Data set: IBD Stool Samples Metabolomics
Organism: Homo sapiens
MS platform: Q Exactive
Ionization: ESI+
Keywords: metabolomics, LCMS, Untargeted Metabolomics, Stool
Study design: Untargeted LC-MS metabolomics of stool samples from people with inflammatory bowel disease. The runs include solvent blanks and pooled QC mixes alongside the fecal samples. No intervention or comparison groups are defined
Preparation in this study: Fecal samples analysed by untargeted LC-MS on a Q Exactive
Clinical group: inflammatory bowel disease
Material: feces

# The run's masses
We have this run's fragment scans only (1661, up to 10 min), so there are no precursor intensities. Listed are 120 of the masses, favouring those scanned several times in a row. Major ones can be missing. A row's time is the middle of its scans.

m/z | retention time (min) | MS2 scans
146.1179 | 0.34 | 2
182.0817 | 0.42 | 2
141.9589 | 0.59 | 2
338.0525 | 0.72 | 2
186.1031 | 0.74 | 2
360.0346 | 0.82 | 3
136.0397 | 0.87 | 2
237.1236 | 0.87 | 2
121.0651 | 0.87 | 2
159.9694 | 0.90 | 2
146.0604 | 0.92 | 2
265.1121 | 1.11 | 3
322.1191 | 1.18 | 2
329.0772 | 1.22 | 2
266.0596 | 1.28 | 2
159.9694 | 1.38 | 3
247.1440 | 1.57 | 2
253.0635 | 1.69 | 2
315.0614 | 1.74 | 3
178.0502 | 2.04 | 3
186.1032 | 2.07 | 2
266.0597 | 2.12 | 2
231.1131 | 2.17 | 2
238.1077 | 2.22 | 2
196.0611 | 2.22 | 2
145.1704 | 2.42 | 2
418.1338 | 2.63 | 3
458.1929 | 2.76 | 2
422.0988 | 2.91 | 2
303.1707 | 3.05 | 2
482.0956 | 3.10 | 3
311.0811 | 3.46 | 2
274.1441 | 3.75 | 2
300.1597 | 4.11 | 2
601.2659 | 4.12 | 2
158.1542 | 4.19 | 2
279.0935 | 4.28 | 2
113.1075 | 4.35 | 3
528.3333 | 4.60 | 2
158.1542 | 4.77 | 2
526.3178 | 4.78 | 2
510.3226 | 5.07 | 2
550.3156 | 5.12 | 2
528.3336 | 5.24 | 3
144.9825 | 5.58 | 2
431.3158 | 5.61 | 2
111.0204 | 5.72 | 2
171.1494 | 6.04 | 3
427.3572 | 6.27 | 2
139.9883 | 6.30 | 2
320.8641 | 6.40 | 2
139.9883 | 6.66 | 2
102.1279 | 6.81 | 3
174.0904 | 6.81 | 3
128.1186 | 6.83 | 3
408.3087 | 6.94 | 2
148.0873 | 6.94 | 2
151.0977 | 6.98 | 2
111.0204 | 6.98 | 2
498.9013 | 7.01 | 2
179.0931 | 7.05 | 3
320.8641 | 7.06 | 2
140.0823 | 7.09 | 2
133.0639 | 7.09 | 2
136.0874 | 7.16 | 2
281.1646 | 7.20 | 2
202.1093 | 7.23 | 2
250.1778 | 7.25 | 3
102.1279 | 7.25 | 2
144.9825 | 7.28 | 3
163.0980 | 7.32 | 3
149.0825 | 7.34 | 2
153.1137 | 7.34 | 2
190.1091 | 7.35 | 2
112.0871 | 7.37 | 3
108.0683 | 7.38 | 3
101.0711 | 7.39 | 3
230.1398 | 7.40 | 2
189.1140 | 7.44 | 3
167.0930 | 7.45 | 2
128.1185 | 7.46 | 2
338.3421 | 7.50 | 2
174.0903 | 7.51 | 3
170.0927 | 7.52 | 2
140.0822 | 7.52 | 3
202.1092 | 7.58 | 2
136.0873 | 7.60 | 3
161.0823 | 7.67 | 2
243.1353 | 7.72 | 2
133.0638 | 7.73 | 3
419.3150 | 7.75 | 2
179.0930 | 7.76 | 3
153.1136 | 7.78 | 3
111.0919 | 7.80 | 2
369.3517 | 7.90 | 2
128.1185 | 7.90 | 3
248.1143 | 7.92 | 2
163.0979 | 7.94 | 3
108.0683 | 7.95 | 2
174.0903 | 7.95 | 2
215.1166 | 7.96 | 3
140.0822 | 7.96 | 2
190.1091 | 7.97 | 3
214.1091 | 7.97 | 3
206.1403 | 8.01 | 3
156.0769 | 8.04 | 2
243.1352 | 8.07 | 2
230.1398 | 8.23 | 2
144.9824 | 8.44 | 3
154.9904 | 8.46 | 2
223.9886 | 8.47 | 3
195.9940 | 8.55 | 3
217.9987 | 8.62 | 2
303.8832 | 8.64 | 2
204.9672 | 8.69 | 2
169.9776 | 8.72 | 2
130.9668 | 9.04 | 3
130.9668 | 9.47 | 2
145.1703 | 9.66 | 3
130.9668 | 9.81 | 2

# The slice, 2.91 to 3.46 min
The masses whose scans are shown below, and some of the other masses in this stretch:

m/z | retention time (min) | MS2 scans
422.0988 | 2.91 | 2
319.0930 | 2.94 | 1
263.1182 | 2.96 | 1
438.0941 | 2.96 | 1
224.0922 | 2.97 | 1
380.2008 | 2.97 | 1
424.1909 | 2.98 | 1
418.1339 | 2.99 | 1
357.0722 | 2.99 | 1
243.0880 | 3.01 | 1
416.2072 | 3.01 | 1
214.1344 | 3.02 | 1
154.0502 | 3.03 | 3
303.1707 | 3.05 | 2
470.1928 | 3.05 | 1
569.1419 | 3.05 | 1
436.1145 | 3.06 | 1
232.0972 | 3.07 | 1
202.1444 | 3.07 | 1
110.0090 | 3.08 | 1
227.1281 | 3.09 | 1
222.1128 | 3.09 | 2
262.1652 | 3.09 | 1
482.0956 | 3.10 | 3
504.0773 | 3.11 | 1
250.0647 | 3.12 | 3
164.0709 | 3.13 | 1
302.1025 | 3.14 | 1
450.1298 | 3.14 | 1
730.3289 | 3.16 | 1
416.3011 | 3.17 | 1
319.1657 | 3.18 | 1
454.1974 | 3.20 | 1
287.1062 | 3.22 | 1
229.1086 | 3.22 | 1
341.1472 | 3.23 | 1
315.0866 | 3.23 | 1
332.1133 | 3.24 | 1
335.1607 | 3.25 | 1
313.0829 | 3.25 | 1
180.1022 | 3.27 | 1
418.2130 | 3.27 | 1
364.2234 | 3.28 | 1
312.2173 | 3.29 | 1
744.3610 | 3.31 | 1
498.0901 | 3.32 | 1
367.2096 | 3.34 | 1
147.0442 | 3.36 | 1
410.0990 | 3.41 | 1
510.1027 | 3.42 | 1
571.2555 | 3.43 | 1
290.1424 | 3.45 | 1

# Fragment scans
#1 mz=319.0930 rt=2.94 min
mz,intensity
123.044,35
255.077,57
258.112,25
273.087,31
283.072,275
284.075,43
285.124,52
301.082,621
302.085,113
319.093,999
Ion C15H15N2O6+, likely [M+H]+ of C15H14N2O6; structure open. Confidence 0.96.
Peaks:
- 319.093 = C15H15N2O6+ precursor
- 301.082 = C15H13N2O5+ (loss of H2O)
- 283.072 = C15H11N2O4+ (loss of 2 H2O)
- 273.087 = C14H13N2O4+ (loss of CH2O2)
- 255.077 = C14H11N2O3+ (loss of CH2O2 + H2O)
- 123.044 = C7H7O2+ (loss of C8H8N2O4)

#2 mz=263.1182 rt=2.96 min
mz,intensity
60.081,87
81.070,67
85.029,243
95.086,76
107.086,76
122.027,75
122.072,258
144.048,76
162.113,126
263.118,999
Fragments with one fitting formula: 162.113 C7H16NO3+, 107.086 C8H11+, 95.086 C7H11+, 81.070 C6H9+, 60.081 C3H10N+. No formula scored well. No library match.

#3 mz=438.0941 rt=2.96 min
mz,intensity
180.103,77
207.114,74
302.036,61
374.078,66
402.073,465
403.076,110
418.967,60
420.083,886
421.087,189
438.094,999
Mass differences fit H2O to 420.083, 2 H2O to 402.073. No formula scored well. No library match.

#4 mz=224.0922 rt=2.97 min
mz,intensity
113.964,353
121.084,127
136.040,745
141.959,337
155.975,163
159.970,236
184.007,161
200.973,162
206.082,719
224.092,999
Ion C11H14NO4+, likely [M+H]+ of C11H13NO4; structure open.

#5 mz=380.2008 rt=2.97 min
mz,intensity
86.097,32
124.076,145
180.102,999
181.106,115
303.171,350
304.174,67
Candidate ion formulas, none certain: C19H30N3O3S+ 0.74. If right, neutral C19H29N3O3S, [M+H]+. If C19H30N3O3S+: fragment formulas: 303.171 C17H23N2O3+, 180.102 C10H14NO2+, 124.076 C7H10NO+. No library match.

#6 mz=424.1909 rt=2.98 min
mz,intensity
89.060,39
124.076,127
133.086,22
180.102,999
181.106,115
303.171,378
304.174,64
Best ion formula, uncertain: C20H30N3O5S+. Another ion of the same compound would help confirm this. Confidence 0.53.
Peaks:
- 303.171 = C17H23N2O3+ (loss of C3H7NO2S)
- 180.102 = C10H14NO2+
- 124.076 = C7H10NO+

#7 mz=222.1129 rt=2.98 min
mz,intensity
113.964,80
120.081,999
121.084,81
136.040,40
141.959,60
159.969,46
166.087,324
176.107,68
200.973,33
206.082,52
[M+H]+ of C12H15NO3; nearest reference CCC(=O)NC(Cc1ccccc1)C(=O)O, or a close isomer.
Peaks:
- 176.107 = C11H14NO+ (loss of CH2O2)
- 166.087 = C9H12NO2+ (loss of C3H4O)
- 120.081 = C8H10N+ (loss of C4H6O3)

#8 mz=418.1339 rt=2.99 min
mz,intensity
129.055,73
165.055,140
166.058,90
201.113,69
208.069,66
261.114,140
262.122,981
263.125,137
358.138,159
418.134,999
Fragments with one fitting formula: 129.055 C6H9O3+. No formula scored well. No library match.

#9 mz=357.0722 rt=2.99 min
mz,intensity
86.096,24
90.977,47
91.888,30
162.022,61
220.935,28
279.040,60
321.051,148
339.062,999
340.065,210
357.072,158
Mass differences fit H2O to 339.062, 2 H2O to 321.051. Candidate ion formulas, none certain: C17H13N2O7+ 0.80. If right, neutral C17H12N2O7, [M+H]+. If C17H13N2O7+: peaks explained: 339.062 C17H11N2O6+, 321.051 C17H9N2O5+. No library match.

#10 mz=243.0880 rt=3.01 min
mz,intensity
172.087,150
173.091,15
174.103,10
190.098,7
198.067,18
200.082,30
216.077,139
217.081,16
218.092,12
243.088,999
Neutral formula C12H10N4O2 ([M+H]+); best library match lumichrome, SMILES Cc1cc2nc3[nH]c(=O)[nH]c(=O)c3nc2cc1C. Belongs to Organoheterocyclic compounds / Pteridines and derivatives.
Peaks:
- 243.088 = C12H11N4O2+ precursor
- 216.077 = C11H10N3O2+ (loss of HCN)
- 200.082 = C11H10N3O+ (loss of HNCO)
- 198.067 = C11H8N3O+ (loss of CH3NO)
- 172.087 = C10H10N3+ (loss of C2HNO2)

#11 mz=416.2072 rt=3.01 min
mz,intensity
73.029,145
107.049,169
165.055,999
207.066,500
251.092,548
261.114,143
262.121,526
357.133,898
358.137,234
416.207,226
Best ion formula, uncertain: C23H30NO6+. Confidence 0.55.
Peaks:
- 416.207 = C23H30NO6+ precursor
- 357.133 = C20H21O6+ (loss of C3H9N)
- 251.092 = C13H15O5+ (loss of C10H15NO)
- 207.066 = C11H11O4+
- 165.055 = C9H9O3+
- 107.049 = C7H7O+
- 73.029 = C3H5O2+

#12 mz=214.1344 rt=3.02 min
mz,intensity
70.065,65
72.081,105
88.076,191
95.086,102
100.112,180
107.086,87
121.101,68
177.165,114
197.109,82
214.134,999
Mass differences fit NH3 to 197.109. Fragments with one fitting formula: 121.101 C9H13+, 107.086 C8H11+, 100.112 C6H14N+, 95.086 C7H11+, 72.081 C4H10N+, 70.065 C4H8N+. Often a marker: 70.065 (proline immonium); isomers are possible. No formula scored well. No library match.

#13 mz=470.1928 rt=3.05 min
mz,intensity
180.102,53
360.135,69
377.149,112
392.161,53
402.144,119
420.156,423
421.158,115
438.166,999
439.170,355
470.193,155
Ion C24H28N3O7+, likely [M+H]+ of C24H27N3O7; structure open. Confidence 0.96.
Peaks:
- 470.193 = C24H28N3O7+ precursor
- 438.166 = C23H24N3O6+ (loss of CH4O)
- 420.156 = C23H22N3O5+
- 402.144 = C23H20N3O4+
- 392.161 = C22H22N3O4+ (loss of C2H6O3)
- 360.135 = C21H18N3O3+
- 180.102 = C10H14NO2+

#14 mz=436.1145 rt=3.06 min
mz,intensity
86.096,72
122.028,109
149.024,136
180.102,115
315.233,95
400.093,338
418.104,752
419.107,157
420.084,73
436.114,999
Mass differences fit H2O to 418.104, 2 H2O to 400.093. Candidate ion formulas, none certain: C22H18N3O7+ 0.77; C17H23N3NaO7S+ 0.11. If right, neutral C22H17N3O7, [M+H]+. If C22H18N3O7+: fragment formulas: 420.084 C21H14N3O7+, 418.104 C22H16N3O6+, 400.093 C22H14N3O5+, 149.024 C8H5O3+. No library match.

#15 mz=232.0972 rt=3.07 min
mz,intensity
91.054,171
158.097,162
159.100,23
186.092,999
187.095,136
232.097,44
Ion C13H14NO3+, likely [M+H]+ of C13H13NO3; structure open. Confidence 0.89.
Peaks:
- 232.097 = C13H14NO3+ precursor
- 186.092 = C12H12NO+ (loss of CH2O2)
- 158.097 = C11H12N+ (loss of C2H2O3)
- 91.054 = C7H7+ (loss of C6H7NO3)

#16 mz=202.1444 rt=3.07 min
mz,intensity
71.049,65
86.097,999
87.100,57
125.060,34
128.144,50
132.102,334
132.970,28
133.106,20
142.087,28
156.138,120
Ion C10H20NO3+, likely [M+H]+ of C10H19NO3; structure open. Confidence 0.98. Likely class: Carboxylic acids and derivatives.
Peaks:
- 156.138 = C9H18NO+ (loss of CH2O2)
- 132.102 = C6H14NO2+ (loss of C4H6O)
- 128.144 = C8H18N+ (loss of C2H2O3)
- 86.097 = C5H12N+ (loss of C5H8O3)
- 71.049 = C4H7O+ (loss of C6H13NO2)

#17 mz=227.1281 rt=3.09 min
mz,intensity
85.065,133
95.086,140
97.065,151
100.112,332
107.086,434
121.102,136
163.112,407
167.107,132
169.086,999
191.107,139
Ion formula C12H19O4+; adduct and structure open. Confidence 1.00.
Peaks:
- 191.107 = C12H15O2+ (loss of 2 H2O)
- 169.086 = C9H13O3+ (loss of C3H6O)
- 167.107 = C10H15O2+ (loss of C2H4O2)
- 163.112 = C11H15O+ (loss of CH2O2 + H2O)
- 121.102 = C9H13+ (loss of C3H6O4)
- 107.086 = C8H11+ (loss of C4H8O4)
- 97.065 = C6H9O+ (loss of C6H10O3)
- 95.086 = C7H11+ (loss of C5H8O4)
- 85.065 = C5H9O+ (loss of C7H10O3)

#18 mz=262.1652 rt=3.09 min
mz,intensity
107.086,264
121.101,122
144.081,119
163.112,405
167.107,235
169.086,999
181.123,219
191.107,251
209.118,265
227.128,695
Ion C12H24NO5+, likely [M+NH4]+ of C12H20O5; structure open. Confidence 0.98.
Peaks:
- 227.128 = C12H19O4+ (loss of H2O + NH3)
- 209.118 = C12H17O3+ (loss of 2 H2O + NH3)
- 191.107 = C12H15O2+
- 181.123 = C11H17O2+
- 169.086 = C9H13O3+
- 167.107 = C10H15O2+
- 163.112 = C11H15O+
- 121.101 = C9H13+
- 107.086 = C8H11+

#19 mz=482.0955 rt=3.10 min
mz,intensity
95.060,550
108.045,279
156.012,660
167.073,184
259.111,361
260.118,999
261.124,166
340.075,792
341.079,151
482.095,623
Ion C22H20N5O4S2+, likely [M+H]+ of C22H19N5O4S2; structure open. Confidence 0.80.
Peaks:
- 482.095 = C22H20N5O4S2+ precursor
- 340.075 = C17H14N3O3S+ (loss of C5H6N2OS)
- 156.012 = C6H6NO2S+
- 108.045 = C6H6NO+
- 95.060 = C5H7N2+

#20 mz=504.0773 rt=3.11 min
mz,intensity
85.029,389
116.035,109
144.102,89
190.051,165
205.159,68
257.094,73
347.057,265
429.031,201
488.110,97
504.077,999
Elutes with scan 19, and together they fit one molecule, C22H19N5O4S2, as [M+H]+ there and [M+Na]+ here. So this ion is probably C22H19N5NaO4S2+.

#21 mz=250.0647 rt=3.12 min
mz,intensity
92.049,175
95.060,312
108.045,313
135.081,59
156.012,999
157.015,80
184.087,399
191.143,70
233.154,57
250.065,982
[M+H]+ of C11H11N3O2S. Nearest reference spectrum Sulfapyridine, N(c1ccccn1)S(=O)(=O)c1ccc(N)cc1; the fit is partial, so an isomer is as likely.
Peaks:
- 250.065 = C11H12N3O2S+ precursor
- 184.087 = C11H10N3+ (loss of H2O2S)
- 156.012 = C6H6NO2S+ (loss of C5H6N2)
- 108.045 = C6H6NO+ (loss of C5H6N2OS)
- 95.060 = C5H7N2+ (loss of C6H5NO2S)
- 92.049 = C6H6N+ (loss of C5H6N2O2S)

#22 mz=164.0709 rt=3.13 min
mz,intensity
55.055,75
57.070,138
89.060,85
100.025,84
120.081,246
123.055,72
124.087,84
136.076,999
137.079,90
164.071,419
Ion formula C9H10NO2+; adduct and structure open. A better scan would help confirm this. Confidence 0.98.
Peaks:
- 164.071 = C9H10NO2+ precursor
- 136.076 = C8H10NO+ (loss of CO)
- 120.081 = C8H10N+ (loss of CO2)
- 55.055 = C4H7+ (loss of C5H3NO2)
Chance of each structure for C9H11NO3 [M+H-H2O]+:
- 0.13 Tyrosine, NC(Cc1ccc(O)cc1)C(=O)O
- 0.87 none of these

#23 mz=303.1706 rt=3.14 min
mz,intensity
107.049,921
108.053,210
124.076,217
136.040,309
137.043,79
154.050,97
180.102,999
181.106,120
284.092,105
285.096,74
Ion C17H23N2O3+, likely [M+H]+ of C17H22N2O3; structure open. Confidence 0.82.
Peaks:
- 180.102 = C10H14NO2+ (loss of C7H9NO)
- 154.050 = C7H8NO3+ (loss of C10H15N)
- 136.040 = C7H6NO2+ (loss of C10H17NO)
- 124.076 = C7H10NO+ (loss of C10H13NO2)
- 107.049 = C7H7O+ (loss of C10H16N2O2)

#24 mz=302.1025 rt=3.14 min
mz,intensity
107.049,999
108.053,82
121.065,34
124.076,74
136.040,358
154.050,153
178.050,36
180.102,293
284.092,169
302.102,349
Ion C16H16NO5+, likely [M+H]+ of C16H15NO5; structure open. Confidence 0.97. Likely class: Benzene and substituted derivatives.
Peaks:
- 302.102 = C16H16NO5+ precursor
- 284.092 = C16H14NO4+ (loss of H2O)
- 154.050 = C7H8NO3+ (loss of C9H8O2)
- 136.040 = C7H6NO2+ (loss of C9H10O3)
- 124.076 = C7H10NO+ (loss of C9H6O4)
- 107.049 = C7H7O+ (loss of C9H9NO4)

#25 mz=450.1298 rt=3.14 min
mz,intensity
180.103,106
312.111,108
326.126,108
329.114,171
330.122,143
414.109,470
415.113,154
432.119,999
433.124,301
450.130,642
Mass differences fit H2O to 432.119, 2 H2O to 414.109. No formula scored well. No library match.

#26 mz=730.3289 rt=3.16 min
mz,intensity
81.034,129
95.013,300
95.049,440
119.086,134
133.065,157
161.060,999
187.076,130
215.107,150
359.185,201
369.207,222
[M+NH4]+ of C34H48O16; a weak lead is Nomilinic acid glycoside, CC(=O)OC(CC(=O)O)C1(C)C(C(C)(C)O)CC(=O)C2(C)C1CCC(C)(C(OC1OC(CO)C(O)C(O)C1O)c1ccoc1)C21OC1C(=O)O or something close to it. Confidence 0.51.
Peaks:
- 369.207 = C23H29O4+
- 359.185 = C21H27O5+
- 215.107 = C14H15O2+
- 187.076 = C12H11O2+
- 161.060 = C10H9O2+
- 133.065 = C9H9O+
- 119.086 = C9H11+
- 95.049 = C6H7O+
- 95.013 = C5H3O2+
- 81.034 = C5H5O+
Chance of each structure for C34H48O16 [M+NH4]+:
- 0.40 Nomilinic acid glycoside, CC(=O)OC(CC(=O)O)C1(C)C(C(C)(C)O)CC(=O)C2(C)C1CCC(C)(C(OC1OC(CO)C(O)C(O)C1O)c1ccoc1)C21OC1C(=O)O
- 0.60 none of these

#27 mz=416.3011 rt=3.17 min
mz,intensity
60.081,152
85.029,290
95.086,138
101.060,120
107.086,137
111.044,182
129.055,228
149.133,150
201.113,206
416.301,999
Lipid: CAR 15:1;O2 (C22H41NO6, [M+H]+). The places of the oxygens and of any double bond are not determined.
Peaks:
- 416.301 = C22H42NO6+ precursor
- 201.113 = C10H17O4+
- 149.133 = C11H17+
- 129.055 = C6H9O3+
- 111.044 = C6H7O2+
- 107.086 = C8H11+
- 101.060 = C5H9O2+
- 95.086 = C7H11+
- 85.029 = C4H5O2+
- 60.081 = C3H10N+

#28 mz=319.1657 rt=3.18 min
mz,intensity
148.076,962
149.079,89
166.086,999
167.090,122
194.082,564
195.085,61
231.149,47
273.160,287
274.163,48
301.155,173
Ion C17H23N2O4+, likely [M+H]+ of C17H22N2O4; structure open. Confidence 0.96.
Peaks:
- 301.155 = C17H21N2O3+ (loss of H2O)
- 273.160 = C16H21N2O2+ (loss of CH2O2)
- 231.149 = C14H19N2O+ (loss of C3H4O3)
- 194.082 = C10H12NO3+ (loss of C7H11NO)
- 166.086 = C9H12NO2+ (loss of C8H11NO2)
- 148.076 = C9H10NO+ (loss of C8H13NO3)

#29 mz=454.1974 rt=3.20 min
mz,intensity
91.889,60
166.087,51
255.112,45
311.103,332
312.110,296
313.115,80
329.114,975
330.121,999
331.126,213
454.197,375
Candidate ion formulas, none certain: C24H28N3O6+ 0.82. If right, neutral C24H27N3O6, [M+H]+. If C24H28N3O6+: peaks explained: 329.114 C17H17N2O5+, 311.103 C17H15N2O4+, 255.112 C15H15N2O2+, 166.087 C9H12NO2+. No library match.

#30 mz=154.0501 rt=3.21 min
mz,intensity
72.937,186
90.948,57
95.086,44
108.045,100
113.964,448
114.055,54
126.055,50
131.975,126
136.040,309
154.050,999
Ion C7H8NO3+, likely [M+H]+ of C7H7NO3; structure open.

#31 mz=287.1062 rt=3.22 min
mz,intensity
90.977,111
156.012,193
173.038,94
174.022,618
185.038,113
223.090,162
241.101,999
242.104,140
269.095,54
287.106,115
Formula only (level 4): C12H18N2O4S, [M+H]+.
Peaks:
- 287.106 = C12H19N2O4S+ precursor
- 269.095 = C12H17N2O3S+ (loss of H2O)
- 241.101 = C11H17N2O2S+ (loss of CH2O2)
- 223.090 = C11H15N2OS+ (loss of CH2O2 + H2O)
- 185.038 = C7H9N2O2S+ (loss of C5H10O2)
- 174.022 = C6H8NO3S+ (loss of C6H11NO)
- 173.038 = C6H9N2O2S+ (loss of C6H10O2)
- 156.012 = C6H6NO2S+ (loss of C6H13NO2)

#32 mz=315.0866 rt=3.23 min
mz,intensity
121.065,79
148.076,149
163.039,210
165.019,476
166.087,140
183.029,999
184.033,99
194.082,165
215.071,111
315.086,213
Ion C17H15O6+, likely [M+H]+ of C17H14O6; structure open. Confidence 0.82.
Peaks:
- 315.086 = C17H15O6+ precursor
- 215.071 = C13H11O3+ (loss of C4H4O3)
- 183.029 = C8H7O5+ (loss of C9H8O)
- 165.019 = C8H5O4+ (loss of C9H10O2)
- 163.039 = C9H7O3+ (loss of C8H8O3)
- 121.065 = C8H9O+ (loss of C9H6O5)

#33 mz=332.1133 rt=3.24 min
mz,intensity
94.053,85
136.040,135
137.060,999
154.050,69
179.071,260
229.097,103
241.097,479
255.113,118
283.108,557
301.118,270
Ion C17H18NO6+, likely [M+H]+ of C17H17NO6; structure open.

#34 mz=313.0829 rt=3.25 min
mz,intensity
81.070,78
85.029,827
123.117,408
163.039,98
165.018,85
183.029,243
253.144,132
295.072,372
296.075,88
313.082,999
Ion C16H13N2O5+, likely [M+H]+ of C16H12N2O5; structure open. A better scan would help confirm this. Confidence 0.74.
Peaks:
- 313.082 = C16H13N2O5+ precursor
- 295.072 = C16H11N2O4+ (loss of H2O)
- 183.029 = C8H7O5+ (loss of C8H6N2)
- 165.018 = C8H5O4+ (loss of C8H8N2O)
- 163.039 = C9H7O3+ (loss of C7H6N2O2)
- 85.029 = C4H5O2+
Chance of each structure for C16H12N2O5 [M+H]+:
- 0.11 Nocarbenzoxazole A, CC(=O)Nc1cc(-c2nc3cc(C(=O)O)ccc3o2)ccc1O
- 0.89 none of these

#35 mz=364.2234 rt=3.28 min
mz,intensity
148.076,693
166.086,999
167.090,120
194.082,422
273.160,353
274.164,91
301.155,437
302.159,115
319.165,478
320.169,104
Best ion formula, uncertain: C19H30N3O4+. Another ion of the same compound would help confirm this. Confidence 0.78.
Peaks:
- 319.165 = C17H23N2O4+ (loss of C2H7N)
- 301.155 = C17H21N2O3+
- 273.160 = C16H21N2O2+ (loss of C3H9NO2)
- 194.082 = C10H12NO3+ (loss of C9H18N2O)
- 166.086 = C9H12NO2+ (loss of C10H18N2O2)
- 148.076 = C9H10NO+

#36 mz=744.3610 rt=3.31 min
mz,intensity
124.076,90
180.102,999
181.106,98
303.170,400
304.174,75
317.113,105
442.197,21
Fragments with one fitting formula: 124.076 C7H10NO+. No formula scored well. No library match.

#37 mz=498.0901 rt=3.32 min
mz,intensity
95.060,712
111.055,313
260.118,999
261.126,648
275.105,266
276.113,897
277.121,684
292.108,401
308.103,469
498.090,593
Fragments with one fitting formula: 111.055 C5H7N2O+, 95.060 C5H7N2+. No formula scored well. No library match.

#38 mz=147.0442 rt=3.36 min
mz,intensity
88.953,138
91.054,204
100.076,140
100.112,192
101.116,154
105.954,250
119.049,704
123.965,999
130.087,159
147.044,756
Mass differences fit CO to 119.049. Fragments with one fitting formula: 100.076 C5H10NO+, 91.054 C7H7+. Often a marker: 91.054 (benzyl or tropylium); isomers are possible. No formula scored well. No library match.

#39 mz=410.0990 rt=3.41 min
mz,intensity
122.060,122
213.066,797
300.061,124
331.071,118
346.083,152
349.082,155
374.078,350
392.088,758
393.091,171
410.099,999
Mass differences fit H2O to 392.088, 2 H2O to 374.078, CH2O2 + H2O to 346.083. Candidate ion formulas, none certain: C18H18F2N3O4S+ 0.63; C20H16N3O7+ 0.36. If right, neutral C18H17F2N3O4S, [M+H]+. If C18H18F2N3O4S+: peaks explained: 392.088 C18H16F2N3O3S+, 374.078 C18H14F2N3O2S+, 349.082 C17H15F2N2O2S+, 346.083 C17H14F2N3OS+, 331.071 C17H13F2N2OS+, 213.066 C12H9N2O2+, 122.060 C7H8NO+. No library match.

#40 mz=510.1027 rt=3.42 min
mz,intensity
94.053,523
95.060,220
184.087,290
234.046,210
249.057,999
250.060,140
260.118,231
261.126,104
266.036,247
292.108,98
Fragments with one fitting formula: 95.060 C5H7N2+. Candidate ion formulas, none certain: C19H21N5O10P+ 0.30. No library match.

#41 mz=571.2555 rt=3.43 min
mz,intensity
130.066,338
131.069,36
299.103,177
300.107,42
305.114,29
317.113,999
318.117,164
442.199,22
Ion C32H35N4O6+, likely [M+H]+ of C32H34N4O6; structure open. Confidence 0.81.
Peaks:
- 317.113 = C16H17N2O5+
- 299.103 = C16H15N2O4+
- 130.066 = C9H8N+

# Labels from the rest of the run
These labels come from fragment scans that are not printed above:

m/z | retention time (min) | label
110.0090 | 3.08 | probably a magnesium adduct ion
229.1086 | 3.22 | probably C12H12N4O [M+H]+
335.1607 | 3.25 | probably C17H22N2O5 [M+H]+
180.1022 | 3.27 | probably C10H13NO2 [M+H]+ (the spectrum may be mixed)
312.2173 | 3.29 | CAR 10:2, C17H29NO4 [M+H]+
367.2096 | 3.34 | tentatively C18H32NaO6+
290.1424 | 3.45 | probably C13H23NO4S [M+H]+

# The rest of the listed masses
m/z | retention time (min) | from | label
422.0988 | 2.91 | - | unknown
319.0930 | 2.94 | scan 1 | probably C15H14N2O6 [M+H]+
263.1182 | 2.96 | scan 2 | unknown
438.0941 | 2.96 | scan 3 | unknown
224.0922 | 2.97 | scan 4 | probably C11H13NO4 [M+H]+
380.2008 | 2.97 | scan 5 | unknown
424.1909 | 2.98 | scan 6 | tentatively C20H30N3O5S+
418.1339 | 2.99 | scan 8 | unknown
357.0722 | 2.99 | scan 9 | unknown
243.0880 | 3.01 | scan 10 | putatively lumichrome, C12H10N4O2 [M+H]+
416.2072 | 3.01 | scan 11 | tentatively C23H30NO6+
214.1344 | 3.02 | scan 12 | unknown
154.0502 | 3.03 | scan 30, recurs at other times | probably C7H7NO3 [M+H]+ (perhaps background, or a peak's tail)
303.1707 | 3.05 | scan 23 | probably C17H22N2O3 [M+H]+
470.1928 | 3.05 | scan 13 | probably C24H27N3O7 [M+H]+
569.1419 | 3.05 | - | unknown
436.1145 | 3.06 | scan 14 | unknown
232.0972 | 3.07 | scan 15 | probably C13H13NO3 [M+H]+
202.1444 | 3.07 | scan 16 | probably C10H19NO3 [M+H]+
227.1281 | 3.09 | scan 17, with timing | probably [M+H-H2O]+ of the molecule that gives 262.1652 (C12H20O5)
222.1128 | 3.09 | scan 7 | tentatively CCC(=O)NC(Cc1ccccc1)C(=O)O or an isomer, C12H15NO3 [M+H]+
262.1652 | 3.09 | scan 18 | probably C12H20O5 [M+NH4]+
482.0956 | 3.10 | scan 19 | probably C22H19N5O4S2 [M+H]+
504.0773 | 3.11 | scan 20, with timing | probably [M+Na]+ of the molecule that gives 482.0956 (C22H19N5O4S2)
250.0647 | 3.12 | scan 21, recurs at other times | tentatively Sulfapyridine or an isomer, C11H11N3O2S [M+H]+, often an added standard (perhaps background, or a peak's tail)
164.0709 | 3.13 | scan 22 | probably C9H10NO2+
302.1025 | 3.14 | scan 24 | probably C16H15NO5 [M+H]+
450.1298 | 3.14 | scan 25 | unknown
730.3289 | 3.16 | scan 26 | tentatively Nomilinic acid glycoside or an isomer, C34H48O16 [M+NH4]+
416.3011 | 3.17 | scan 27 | CAR 15:1;O2, C22H41NO6 [M+H]+
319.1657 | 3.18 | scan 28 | probably C17H22N2O4 [M+H]+
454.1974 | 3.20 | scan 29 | unknown
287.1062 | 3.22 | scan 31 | probably C12H18N2O4S [M+H]+
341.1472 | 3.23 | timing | probably [M+Na]+ of the molecule that gives 319.1657 (C17H22N2O4)
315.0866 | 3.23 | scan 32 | probably C17H14O6 [M+H]+
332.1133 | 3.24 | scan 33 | probably C17H17NO6 [M+H]+
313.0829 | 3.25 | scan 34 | probably C16H12N2O5 [M+H]+
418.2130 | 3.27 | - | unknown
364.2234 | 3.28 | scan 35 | tentatively C19H30N3O4+
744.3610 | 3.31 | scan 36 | unknown
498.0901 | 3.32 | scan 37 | unknown
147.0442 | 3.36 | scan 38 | unknown
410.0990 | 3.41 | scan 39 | unknown
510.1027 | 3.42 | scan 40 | unknown
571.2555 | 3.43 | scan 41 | probably C32H34N4O6 [M+H]+

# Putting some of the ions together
- At 3.09 min, 2 masses probably come from one molecule, C12H20O5: 262.1652 [M+NH4]+ and 227.1281 [M+H-H2O]+.
- At 3.10 min, 2 masses probably come from one molecule, C22H19N5O4S2: 482.0956 [M+H]+ and 504.0773 [M+Na]+.
- At 3.18 min, 2 masses probably come from one molecule, C17H22N2O4: 319.1657 [M+H]+ and 341.1472 [M+Na]+.